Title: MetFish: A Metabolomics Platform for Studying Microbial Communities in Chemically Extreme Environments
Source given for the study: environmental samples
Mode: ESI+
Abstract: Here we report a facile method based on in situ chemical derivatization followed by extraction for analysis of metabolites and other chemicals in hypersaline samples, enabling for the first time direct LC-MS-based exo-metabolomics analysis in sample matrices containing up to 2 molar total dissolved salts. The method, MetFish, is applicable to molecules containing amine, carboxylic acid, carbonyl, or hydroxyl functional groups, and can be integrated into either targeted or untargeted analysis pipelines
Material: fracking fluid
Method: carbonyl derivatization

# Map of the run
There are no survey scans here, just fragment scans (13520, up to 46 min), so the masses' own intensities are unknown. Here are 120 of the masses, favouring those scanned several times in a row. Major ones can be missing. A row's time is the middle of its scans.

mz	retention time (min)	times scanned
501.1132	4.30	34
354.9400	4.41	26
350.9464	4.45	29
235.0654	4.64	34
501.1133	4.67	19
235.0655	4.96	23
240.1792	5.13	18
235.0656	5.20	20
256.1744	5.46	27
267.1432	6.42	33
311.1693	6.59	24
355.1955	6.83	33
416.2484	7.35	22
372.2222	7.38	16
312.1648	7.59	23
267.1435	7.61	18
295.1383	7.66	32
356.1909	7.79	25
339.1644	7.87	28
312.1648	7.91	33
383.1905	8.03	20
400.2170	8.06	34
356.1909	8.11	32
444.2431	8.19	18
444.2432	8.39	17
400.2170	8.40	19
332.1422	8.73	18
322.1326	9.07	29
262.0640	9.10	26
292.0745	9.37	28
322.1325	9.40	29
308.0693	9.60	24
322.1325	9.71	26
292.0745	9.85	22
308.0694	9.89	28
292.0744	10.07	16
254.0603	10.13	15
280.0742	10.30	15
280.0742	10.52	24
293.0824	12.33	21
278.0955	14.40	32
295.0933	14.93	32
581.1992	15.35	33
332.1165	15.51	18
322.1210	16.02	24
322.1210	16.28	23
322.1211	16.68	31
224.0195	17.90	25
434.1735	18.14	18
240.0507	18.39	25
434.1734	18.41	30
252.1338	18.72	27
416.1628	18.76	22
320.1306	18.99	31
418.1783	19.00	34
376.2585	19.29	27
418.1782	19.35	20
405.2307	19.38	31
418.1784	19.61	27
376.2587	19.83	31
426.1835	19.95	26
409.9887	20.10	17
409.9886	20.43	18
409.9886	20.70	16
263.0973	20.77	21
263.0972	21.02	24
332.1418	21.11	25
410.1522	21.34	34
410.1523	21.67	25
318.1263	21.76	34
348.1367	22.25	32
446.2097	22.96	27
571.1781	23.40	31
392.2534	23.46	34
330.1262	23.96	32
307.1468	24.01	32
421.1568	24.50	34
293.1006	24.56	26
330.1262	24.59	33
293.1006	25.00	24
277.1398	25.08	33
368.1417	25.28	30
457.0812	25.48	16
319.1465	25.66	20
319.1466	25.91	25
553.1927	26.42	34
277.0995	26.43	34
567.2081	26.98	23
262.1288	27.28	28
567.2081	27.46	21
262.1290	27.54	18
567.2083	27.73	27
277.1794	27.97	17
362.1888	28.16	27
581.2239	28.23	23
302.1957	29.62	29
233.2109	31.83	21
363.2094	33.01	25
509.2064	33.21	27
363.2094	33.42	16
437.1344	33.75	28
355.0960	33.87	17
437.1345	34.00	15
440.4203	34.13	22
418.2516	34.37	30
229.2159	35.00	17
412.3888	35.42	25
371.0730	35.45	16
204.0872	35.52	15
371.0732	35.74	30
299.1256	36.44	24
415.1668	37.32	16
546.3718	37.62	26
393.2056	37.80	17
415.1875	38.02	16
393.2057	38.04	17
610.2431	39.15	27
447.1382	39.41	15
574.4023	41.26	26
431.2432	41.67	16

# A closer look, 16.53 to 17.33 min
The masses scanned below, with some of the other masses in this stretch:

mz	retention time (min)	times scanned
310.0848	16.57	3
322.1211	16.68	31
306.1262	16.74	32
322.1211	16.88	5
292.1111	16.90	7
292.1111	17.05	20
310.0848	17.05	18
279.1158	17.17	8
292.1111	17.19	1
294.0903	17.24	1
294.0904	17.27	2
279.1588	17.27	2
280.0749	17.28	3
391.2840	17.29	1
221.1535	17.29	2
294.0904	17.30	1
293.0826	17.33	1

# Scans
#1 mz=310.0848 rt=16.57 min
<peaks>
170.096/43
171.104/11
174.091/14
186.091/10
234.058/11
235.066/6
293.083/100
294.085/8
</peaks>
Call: Likely calcium adduct ion: CaC9H21N3O4Cl+. Confidence 0.51.

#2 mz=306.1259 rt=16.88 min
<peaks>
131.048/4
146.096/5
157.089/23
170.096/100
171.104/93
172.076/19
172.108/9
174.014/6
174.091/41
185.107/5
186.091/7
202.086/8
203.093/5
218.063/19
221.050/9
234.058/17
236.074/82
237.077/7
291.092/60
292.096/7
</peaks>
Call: Likely formula C15H19N3O2S ([M+H]+, ion C15H20N3O2S+). Confidence 0.97. Likely class: Naphthalenes.
Peaks:
  234.058 C12H12NO2S+
  218.063 C12H12NOS+
  202.086 C12H12NO2+
  186.091 C12H12NO+
  185.107 C12H13N2+
  172.076 C11H10NO+
  146.096 C10H12N+

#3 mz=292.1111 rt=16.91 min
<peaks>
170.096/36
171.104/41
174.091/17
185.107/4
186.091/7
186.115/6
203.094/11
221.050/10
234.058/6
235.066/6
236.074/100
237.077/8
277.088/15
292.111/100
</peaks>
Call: Tentatively CC=NNS(=O)(=O)c1cccc2c(N(C)C)cccc12 (C14H17N3O2S, [M+H]+). Confidence 0.56.
Peaks:
  292.111 C14H18N3O2S+ precursor
  234.058 C12H12NO2S+
  186.091 C12H12NO+
  185.107 C12H13N2+
Possible structures for C14H17N3O2S [M+H]+ (probability):
  56% CC=NNS(=O)(=O)c1cccc2c(N(C)C)cccc12
  44% not listed

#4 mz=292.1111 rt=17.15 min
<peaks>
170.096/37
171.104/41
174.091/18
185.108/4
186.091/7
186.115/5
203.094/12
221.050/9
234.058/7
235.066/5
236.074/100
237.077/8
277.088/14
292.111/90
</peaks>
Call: Tentatively CC=NNS(=O)(=O)c1cccc2c(N(C)C)cccc12 (C14H17N3O2S, [M+H]+). Confidence 0.56. Likely class: Naphthalenes.
Peaks:
  292.111 C14H18N3O2S+ precursor
  234.058 C12H12NO2S+
  186.091 C12H12NO+
  185.108 C12H13N2+
Possible structures for C14H17N3O2S [M+H]+ (probability):
  56% CC=NNS(=O)(=O)c1cccc2c(N(C)C)cccc12
  44% not listed

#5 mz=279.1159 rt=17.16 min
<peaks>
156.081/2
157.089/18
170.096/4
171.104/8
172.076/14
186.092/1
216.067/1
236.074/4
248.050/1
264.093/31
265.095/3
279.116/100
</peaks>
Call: Tentatively 5-(dimethylamino)-N,N-dimethylnaphthalene-1-sulfonamide, CN(C)c1cccc2c(S(=O)(=O)N(C)C)cccc12 or a related isomer (C14H18N2O2S, [M+H]+). Confidence 0.51. Likely class: Naphthalenes.
Peaks:
  279.116 C14H19N2O2S+ precursor
  186.092 C12H12NO+
  172.076 C11H10NO+
  156.081 C11H10N+
Possible structures for C14H18N2O2S [M+H]+ (probability):
  18% 5-(dimethylamino)-N,N-dimethylnaphthalene-1-sulfonamide, CN(C)c1cccc2c(S(=O)(=O)N(C)C)cccc12
  18% 5-(dimethylamino)-N-ethylnaphthalene-1-sulfonamide, CCNS(=O)(=O)c1cccc2c(N(C)C)cccc12
  64% not listed

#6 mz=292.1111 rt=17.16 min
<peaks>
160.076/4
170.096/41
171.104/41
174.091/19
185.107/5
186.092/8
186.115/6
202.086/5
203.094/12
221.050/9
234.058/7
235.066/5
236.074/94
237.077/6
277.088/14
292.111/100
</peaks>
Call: Tentatively CC=NNS(=O)(=O)c1cccc2c(N(C)C)cccc12 (C14H17N3O2S, [M+H]+). Confidence 0.55. Likely class: Naphthalenes.
Peaks:
  292.111 C14H18N3O2S+ precursor
  234.058 C12H12NO2S+
  202.086 C12H12NO2+
  186.092 C12H12NO+
  185.107 C12H13N2+
  160.076 C10H10NO+
Possible structures for C14H17N3O2S [M+H]+ (probability):
  55% CC=NNS(=O)(=O)c1cccc2c(N(C)C)cccc12
  45% not listed

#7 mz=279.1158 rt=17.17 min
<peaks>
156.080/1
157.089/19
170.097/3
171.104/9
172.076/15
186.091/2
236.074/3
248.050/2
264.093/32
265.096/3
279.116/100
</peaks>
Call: Tentatively 5-(dimethylamino)-N,N-dimethylnaphthalene-1-sulfonamide, CN(C)c1cccc2c(S(=O)(=O)N(C)C)cccc12 or a related isomer (C14H18N2O2S, [M+H]+). Confidence 0.51. Likely class: Naphthalenes.
Peaks:
  279.116 C14H19N2O2S+ precursor
  186.091 C12H12NO+
  172.076 C11H10NO+
  156.080 C11H10N+
Possible structures for C14H18N2O2S [M+H]+ (probability):
  18% 5-(dimethylamino)-N,N-dimethylnaphthalene-1-sulfonamide, CN(C)c1cccc2c(S(=O)(=O)N(C)C)cccc12
  18% 5-(dimethylamino)-N-ethylnaphthalene-1-sulfonamide, CCNS(=O)(=O)c1cccc2c(N(C)C)cccc12
  64% not listed

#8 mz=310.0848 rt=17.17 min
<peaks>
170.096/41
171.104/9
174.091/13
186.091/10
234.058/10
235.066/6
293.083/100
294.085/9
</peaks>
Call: Likely calcium adduct ion: CaC9H21N3O4Cl+. Confidence 0.51.

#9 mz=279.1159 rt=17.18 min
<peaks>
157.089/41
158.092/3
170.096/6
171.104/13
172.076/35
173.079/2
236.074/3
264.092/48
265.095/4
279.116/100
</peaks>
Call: Tentatively 5-(dimethylamino)-N,N-dimethylnaphthalene-1-sulfonamide, CN(C)c1cccc2c(S(=O)(=O)N(C)C)cccc12 or a related isomer (C14H18N2O2S, [M+H]+). Confidence 0.51. Likely class: Naphthalenes.
Peaks:
  279.116 C14H19N2O2S+ precursor
  172.076 C11H10NO+
Possible structures for C14H18N2O2S [M+H]+ (probability):
  18% 5-(dimethylamino)-N,N-dimethylnaphthalene-1-sulfonamide, CN(C)c1cccc2c(S(=O)(=O)N(C)C)cccc12
  18% 5-(dimethylamino)-N-ethylnaphthalene-1-sulfonamide, CCNS(=O)(=O)c1cccc2c(N(C)C)cccc12
  64% not listed

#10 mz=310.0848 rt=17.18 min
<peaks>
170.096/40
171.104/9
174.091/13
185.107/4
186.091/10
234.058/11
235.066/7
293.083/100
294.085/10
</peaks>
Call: Likely calcium adduct ion: CaC9H21N3O4Cl+. Confidence 0.51.

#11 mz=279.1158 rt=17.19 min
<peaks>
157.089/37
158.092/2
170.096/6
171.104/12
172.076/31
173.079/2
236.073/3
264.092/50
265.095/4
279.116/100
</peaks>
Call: Tentatively 5-(dimethylamino)-N,N-dimethylnaphthalene-1-sulfonamide, CN(C)c1cccc2c(S(=O)(=O)N(C)C)cccc12 or a related isomer (C14H18N2O2S, [M+H]+). Confidence 0.51. Likely class: Naphthalenes.
Peaks:
  279.116 C14H19N2O2S+ precursor
  172.076 C11H10NO+
Possible structures for C14H18N2O2S [M+H]+ (probability):
  18% 5-(dimethylamino)-N,N-dimethylnaphthalene-1-sulfonamide, CN(C)c1cccc2c(S(=O)(=O)N(C)C)cccc12
  18% 5-(dimethylamino)-N-ethylnaphthalene-1-sulfonamide, CCNS(=O)(=O)c1cccc2c(N(C)C)cccc12
  64% not listed

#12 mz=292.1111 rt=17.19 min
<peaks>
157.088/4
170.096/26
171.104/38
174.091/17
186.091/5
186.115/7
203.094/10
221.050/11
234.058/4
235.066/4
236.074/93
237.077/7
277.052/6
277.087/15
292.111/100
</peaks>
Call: Tentatively CC=NNS(=O)(=O)c1cccc2c(N(C)C)cccc12 (C14H17N3O2S, [M+H]+). Confidence 0.56. Likely class: Naphthalenes.
Peaks:
  292.111 C14H18N3O2S+ precursor
  234.058 C12H12NO2S+
  186.091 C12H12NO+
Possible structures for C14H17N3O2S [M+H]+ (probability):
  56% CC=NNS(=O)(=O)c1cccc2c(N(C)C)cccc12
  44% not listed

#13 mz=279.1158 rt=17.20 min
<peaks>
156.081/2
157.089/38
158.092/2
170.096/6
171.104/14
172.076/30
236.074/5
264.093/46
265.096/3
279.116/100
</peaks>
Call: Tentatively 5-(dimethylamino)-N,N-dimethylnaphthalene-1-sulfonamide, CN(C)c1cccc2c(S(=O)(=O)N(C)C)cccc12 or a related isomer (C14H18N2O2S, [M+H]+). Confidence 0.51. Likely class: Naphthalenes.
Peaks:
  279.116 C14H19N2O2S+ precursor
  172.076 C11H10NO+
  156.081 C11H10N+
Possible structures for C14H18N2O2S [M+H]+ (probability):
  18% 5-(dimethylamino)-N,N-dimethylnaphthalene-1-sulfonamide, CN(C)c1cccc2c(S(=O)(=O)N(C)C)cccc12
  18% 5-(dimethylamino)-N-ethylnaphthalene-1-sulfonamide, CCNS(=O)(=O)c1cccc2c(N(C)C)cccc12
  64% not listed

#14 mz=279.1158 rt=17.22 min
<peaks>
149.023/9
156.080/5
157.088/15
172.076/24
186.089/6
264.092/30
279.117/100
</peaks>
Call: Tentatively 5-(dimethylamino)-N,N-dimethylnaphthalene-1-sulfonamide, CN(C)c1cccc2c(S(=O)(=O)N(C)C)cccc12 or a related isomer (C14H18N2O2S, [M+H]+). Confidence 0.50.
Peaks:
  279.117 C14H19N2O2S+ precursor
  172.076 C11H10NO+
  156.080 C11H10N+
Possible structures for C14H18N2O2S [M+H]+ (probability):
  17% 5-(dimethylamino)-N,N-dimethylnaphthalene-1-sulfonamide, CN(C)c1cccc2c(S(=O)(=O)N(C)C)cccc12
  17% 5-(dimethylamino)-N-ethylnaphthalene-1-sulfonamide, CCNS(=O)(=O)c1cccc2c(N(C)C)cccc12
  66% not listed

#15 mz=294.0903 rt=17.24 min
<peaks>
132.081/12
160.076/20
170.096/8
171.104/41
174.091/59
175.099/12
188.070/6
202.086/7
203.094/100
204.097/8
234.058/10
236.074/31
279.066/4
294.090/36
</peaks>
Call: Likely formula C13H15N3O3S ([M+H]+, ion C13H16N3O3S+). Confidence 0.97. Likely class: Naphthalenes.
Peaks:
  294.090 C13H16N3O3S+ precursor
  234.058 C12H12NO2S+
  202.086 C12H12NO2+
  188.070 C11H10NO2+
  160.076 C10H10NO+
  132.081 C9H10N+
Possible structures for C13H15N3O3S [M+H]+ (probability):
  13% CN(C)c1cccc2c(S(=O)(=O)NNC=O)cccc12 (in silico)
  87% not listed

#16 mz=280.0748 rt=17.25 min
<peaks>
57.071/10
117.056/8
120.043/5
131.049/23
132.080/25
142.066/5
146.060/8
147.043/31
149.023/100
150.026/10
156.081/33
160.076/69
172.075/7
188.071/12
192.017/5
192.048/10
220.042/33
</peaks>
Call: Candidate ion formulas, none certain: C12H14N3O3S+ 0.83. Top candidate: [M+H]+ of C12H13N3O3S. Assuming C12H14N3O3S+: assigned ions: 220.042 C11H10NO2S+, 192.048 C10H10NOS+, 188.071 C11H10NO2+, 172.075 C11H10NO+, 160.076 C10H10NO+, 156.081 C11H10N+, 149.023 C8H5O3+, 146.060 C9H8NO+, 142.066 C10H8N+, 132.080 C9H10N+, 131.049 C9H7O+, 117.056 C5H9O3+, 57.071 C4H9+.

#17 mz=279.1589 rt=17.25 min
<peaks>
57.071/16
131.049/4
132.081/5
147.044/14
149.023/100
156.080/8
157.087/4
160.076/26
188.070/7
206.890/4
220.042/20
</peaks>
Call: Likely formula C16H22O4 ([M+H]+, ion C16H23O4+). Confidence 0.91.
Peaks:
  157.087 C8H13O3+
  149.023 C8H5O3+
  147.044 C9H7O2+
  131.049 C9H7O+
  57.071 C4H9+

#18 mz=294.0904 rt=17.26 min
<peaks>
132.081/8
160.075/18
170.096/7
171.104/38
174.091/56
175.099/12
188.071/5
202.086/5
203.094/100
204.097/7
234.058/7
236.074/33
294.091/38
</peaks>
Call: Likely formula C13H15N3O3S ([M+H]+, ion C13H16N3O3S+). Confidence 0.97. Likely class: Naphthalenes.
Peaks:
  294.091 C13H16N3O3S+ precursor
  234.058 C12H12NO2S+
  202.086 C12H12NO2+
  188.071 C11H10NO2+
  160.075 C10H10NO+
  132.081 C9H10N+
Possible structures for C13H15N3O3S [M+H]+ (probability):
  13% CN(C)c1cccc2c(S(=O)(=O)NNC=O)cccc12 (in silico)
  87% not listed

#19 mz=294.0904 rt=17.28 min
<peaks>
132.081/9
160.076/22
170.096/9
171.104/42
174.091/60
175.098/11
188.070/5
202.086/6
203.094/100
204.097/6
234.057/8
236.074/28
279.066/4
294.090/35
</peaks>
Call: Likely formula C13H15N3O3S ([M+H]+, ion C13H16N3O3S+). Confidence 0.97. Likely class: Naphthalenes.
Peaks:
  294.090 C13H16N3O3S+ precursor
  234.057 C12H12NO2S+
  202.086 C12H12NO2+
  188.070 C11H10NO2+
  160.076 C10H10NO+
  132.081 C9H10N+
Possible structures for C13H15N3O3S [M+H]+ (probability):
  13% CN(C)c1cccc2c(S(=O)(=O)NNC=O)cccc12 (in silico)
  87% not listed

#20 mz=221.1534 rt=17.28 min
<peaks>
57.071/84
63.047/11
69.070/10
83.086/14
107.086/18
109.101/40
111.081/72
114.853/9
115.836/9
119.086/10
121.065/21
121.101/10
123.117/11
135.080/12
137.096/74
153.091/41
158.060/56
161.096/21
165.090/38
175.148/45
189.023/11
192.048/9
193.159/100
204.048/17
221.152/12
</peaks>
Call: Ion formula C14H21O2+; adduct and structure open. Confidence 1.00.
Peaks:
  221.152 C14H21O2+ precursor
  193.159 C13H21O+
  175.148 C13H19+
  165.090 C10H13O2+
  161.096 C11H13O+
  153.091 C9H13O2+
  137.096 C9H13O+
  135.080 C9H11O+
  123.117 C9H15+
  121.101 C9H13+
  121.065 C8H9O+
  119.086 C9H11+
  111.081 C7H11O+
  109.101 C8H13+
  107.086 C8H11+
  83.086 C6H11+
  69.070 C5H9+
  57.071 C4H9+

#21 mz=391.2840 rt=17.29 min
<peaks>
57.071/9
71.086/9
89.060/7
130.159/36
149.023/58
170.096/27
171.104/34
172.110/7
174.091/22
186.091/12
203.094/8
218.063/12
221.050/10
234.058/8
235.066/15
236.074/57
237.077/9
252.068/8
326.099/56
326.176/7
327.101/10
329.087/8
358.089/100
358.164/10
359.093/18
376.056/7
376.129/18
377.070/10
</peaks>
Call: Ion formula probably C24H39O4+. Much of the strong signal is not assigned to this ion.

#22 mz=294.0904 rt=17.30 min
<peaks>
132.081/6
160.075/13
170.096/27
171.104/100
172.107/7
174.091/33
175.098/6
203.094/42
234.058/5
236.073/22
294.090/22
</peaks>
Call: Likely formula C13H15N3O3S ([M+H]+, ion C13H16N3O3S+). Confidence 0.98. Likely class: Naphthalenes.
Peaks:
  294.090 C13H16N3O3S+ precursor
  234.058 C12H12NO2S+
  160.075 C10H10NO+
  132.081 C9H10N+
Possible structures for C13H15N3O3S [M+H]+ (probability):
  13% CN(C)c1cccc2c(S(=O)(=O)NNC=O)cccc12 (in silico)
  87% not listed

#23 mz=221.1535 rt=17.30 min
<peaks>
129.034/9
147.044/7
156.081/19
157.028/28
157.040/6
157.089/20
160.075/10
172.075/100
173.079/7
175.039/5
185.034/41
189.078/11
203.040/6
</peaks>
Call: Ion formula C14H21O2+; adduct and structure open. This scan alone may not settle the call. Much of the strong signal is not assigned to this ion.

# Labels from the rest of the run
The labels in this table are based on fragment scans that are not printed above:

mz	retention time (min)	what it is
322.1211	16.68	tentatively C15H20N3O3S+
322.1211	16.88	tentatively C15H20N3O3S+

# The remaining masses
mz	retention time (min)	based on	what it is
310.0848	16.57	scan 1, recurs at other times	probably a calcium adduct ion (perhaps background, or a peak's tail)
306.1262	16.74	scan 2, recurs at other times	probably C15H19N3O2S [M+H]+ (perhaps background, or a peak's tail)
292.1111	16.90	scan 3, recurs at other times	tentatively CC=NNS(=O)(=O)c1cccc2c(N(C)C)cccc12, C14H17N3O2S [M+H]+ (perhaps background, or a peak's tail)
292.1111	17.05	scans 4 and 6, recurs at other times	tentatively CC=NNS(=O)(=O)c1cccc2c(N(C)C)cccc12, C14H17N3O2S [M+H]+ (perhaps background, or a peak's tail)
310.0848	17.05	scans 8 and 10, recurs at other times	probably a calcium adduct ion (perhaps background, or a peak's tail)
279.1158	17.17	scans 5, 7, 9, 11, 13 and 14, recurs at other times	tentatively 5-(dimethylamino)-N,N-dimethylnaphthalene-1-sulfonamide or an isomer, C14H18N2O2S [M+H]+ (perhaps background, or a peak's tail)
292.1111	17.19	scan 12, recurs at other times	tentatively CC=NNS(=O)(=O)c1cccc2c(N(C)C)cccc12, C14H17N3O2S [M+H]+ (perhaps background, or a peak's tail)
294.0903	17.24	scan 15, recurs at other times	probably C13H15N3O3S [M+H]+ (perhaps background, or a peak's tail)
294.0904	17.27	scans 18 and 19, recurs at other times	probably C13H15N3O3S [M+H]+ (perhaps background, or a peak's tail)
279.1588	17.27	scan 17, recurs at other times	probably C16H22O4 [M+H]+ (perhaps background, or a peak's tail)
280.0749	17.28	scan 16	unassigned
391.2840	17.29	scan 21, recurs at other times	tentatively C24H39O4+ (the spectrum may be mixed) (perhaps background, or a peak's tail)
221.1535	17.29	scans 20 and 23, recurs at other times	C14H21O2+ (perhaps background, or a peak's tail)
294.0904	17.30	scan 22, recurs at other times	probably C13H15N3O3S [M+H]+ (perhaps background, or a peak's tail)
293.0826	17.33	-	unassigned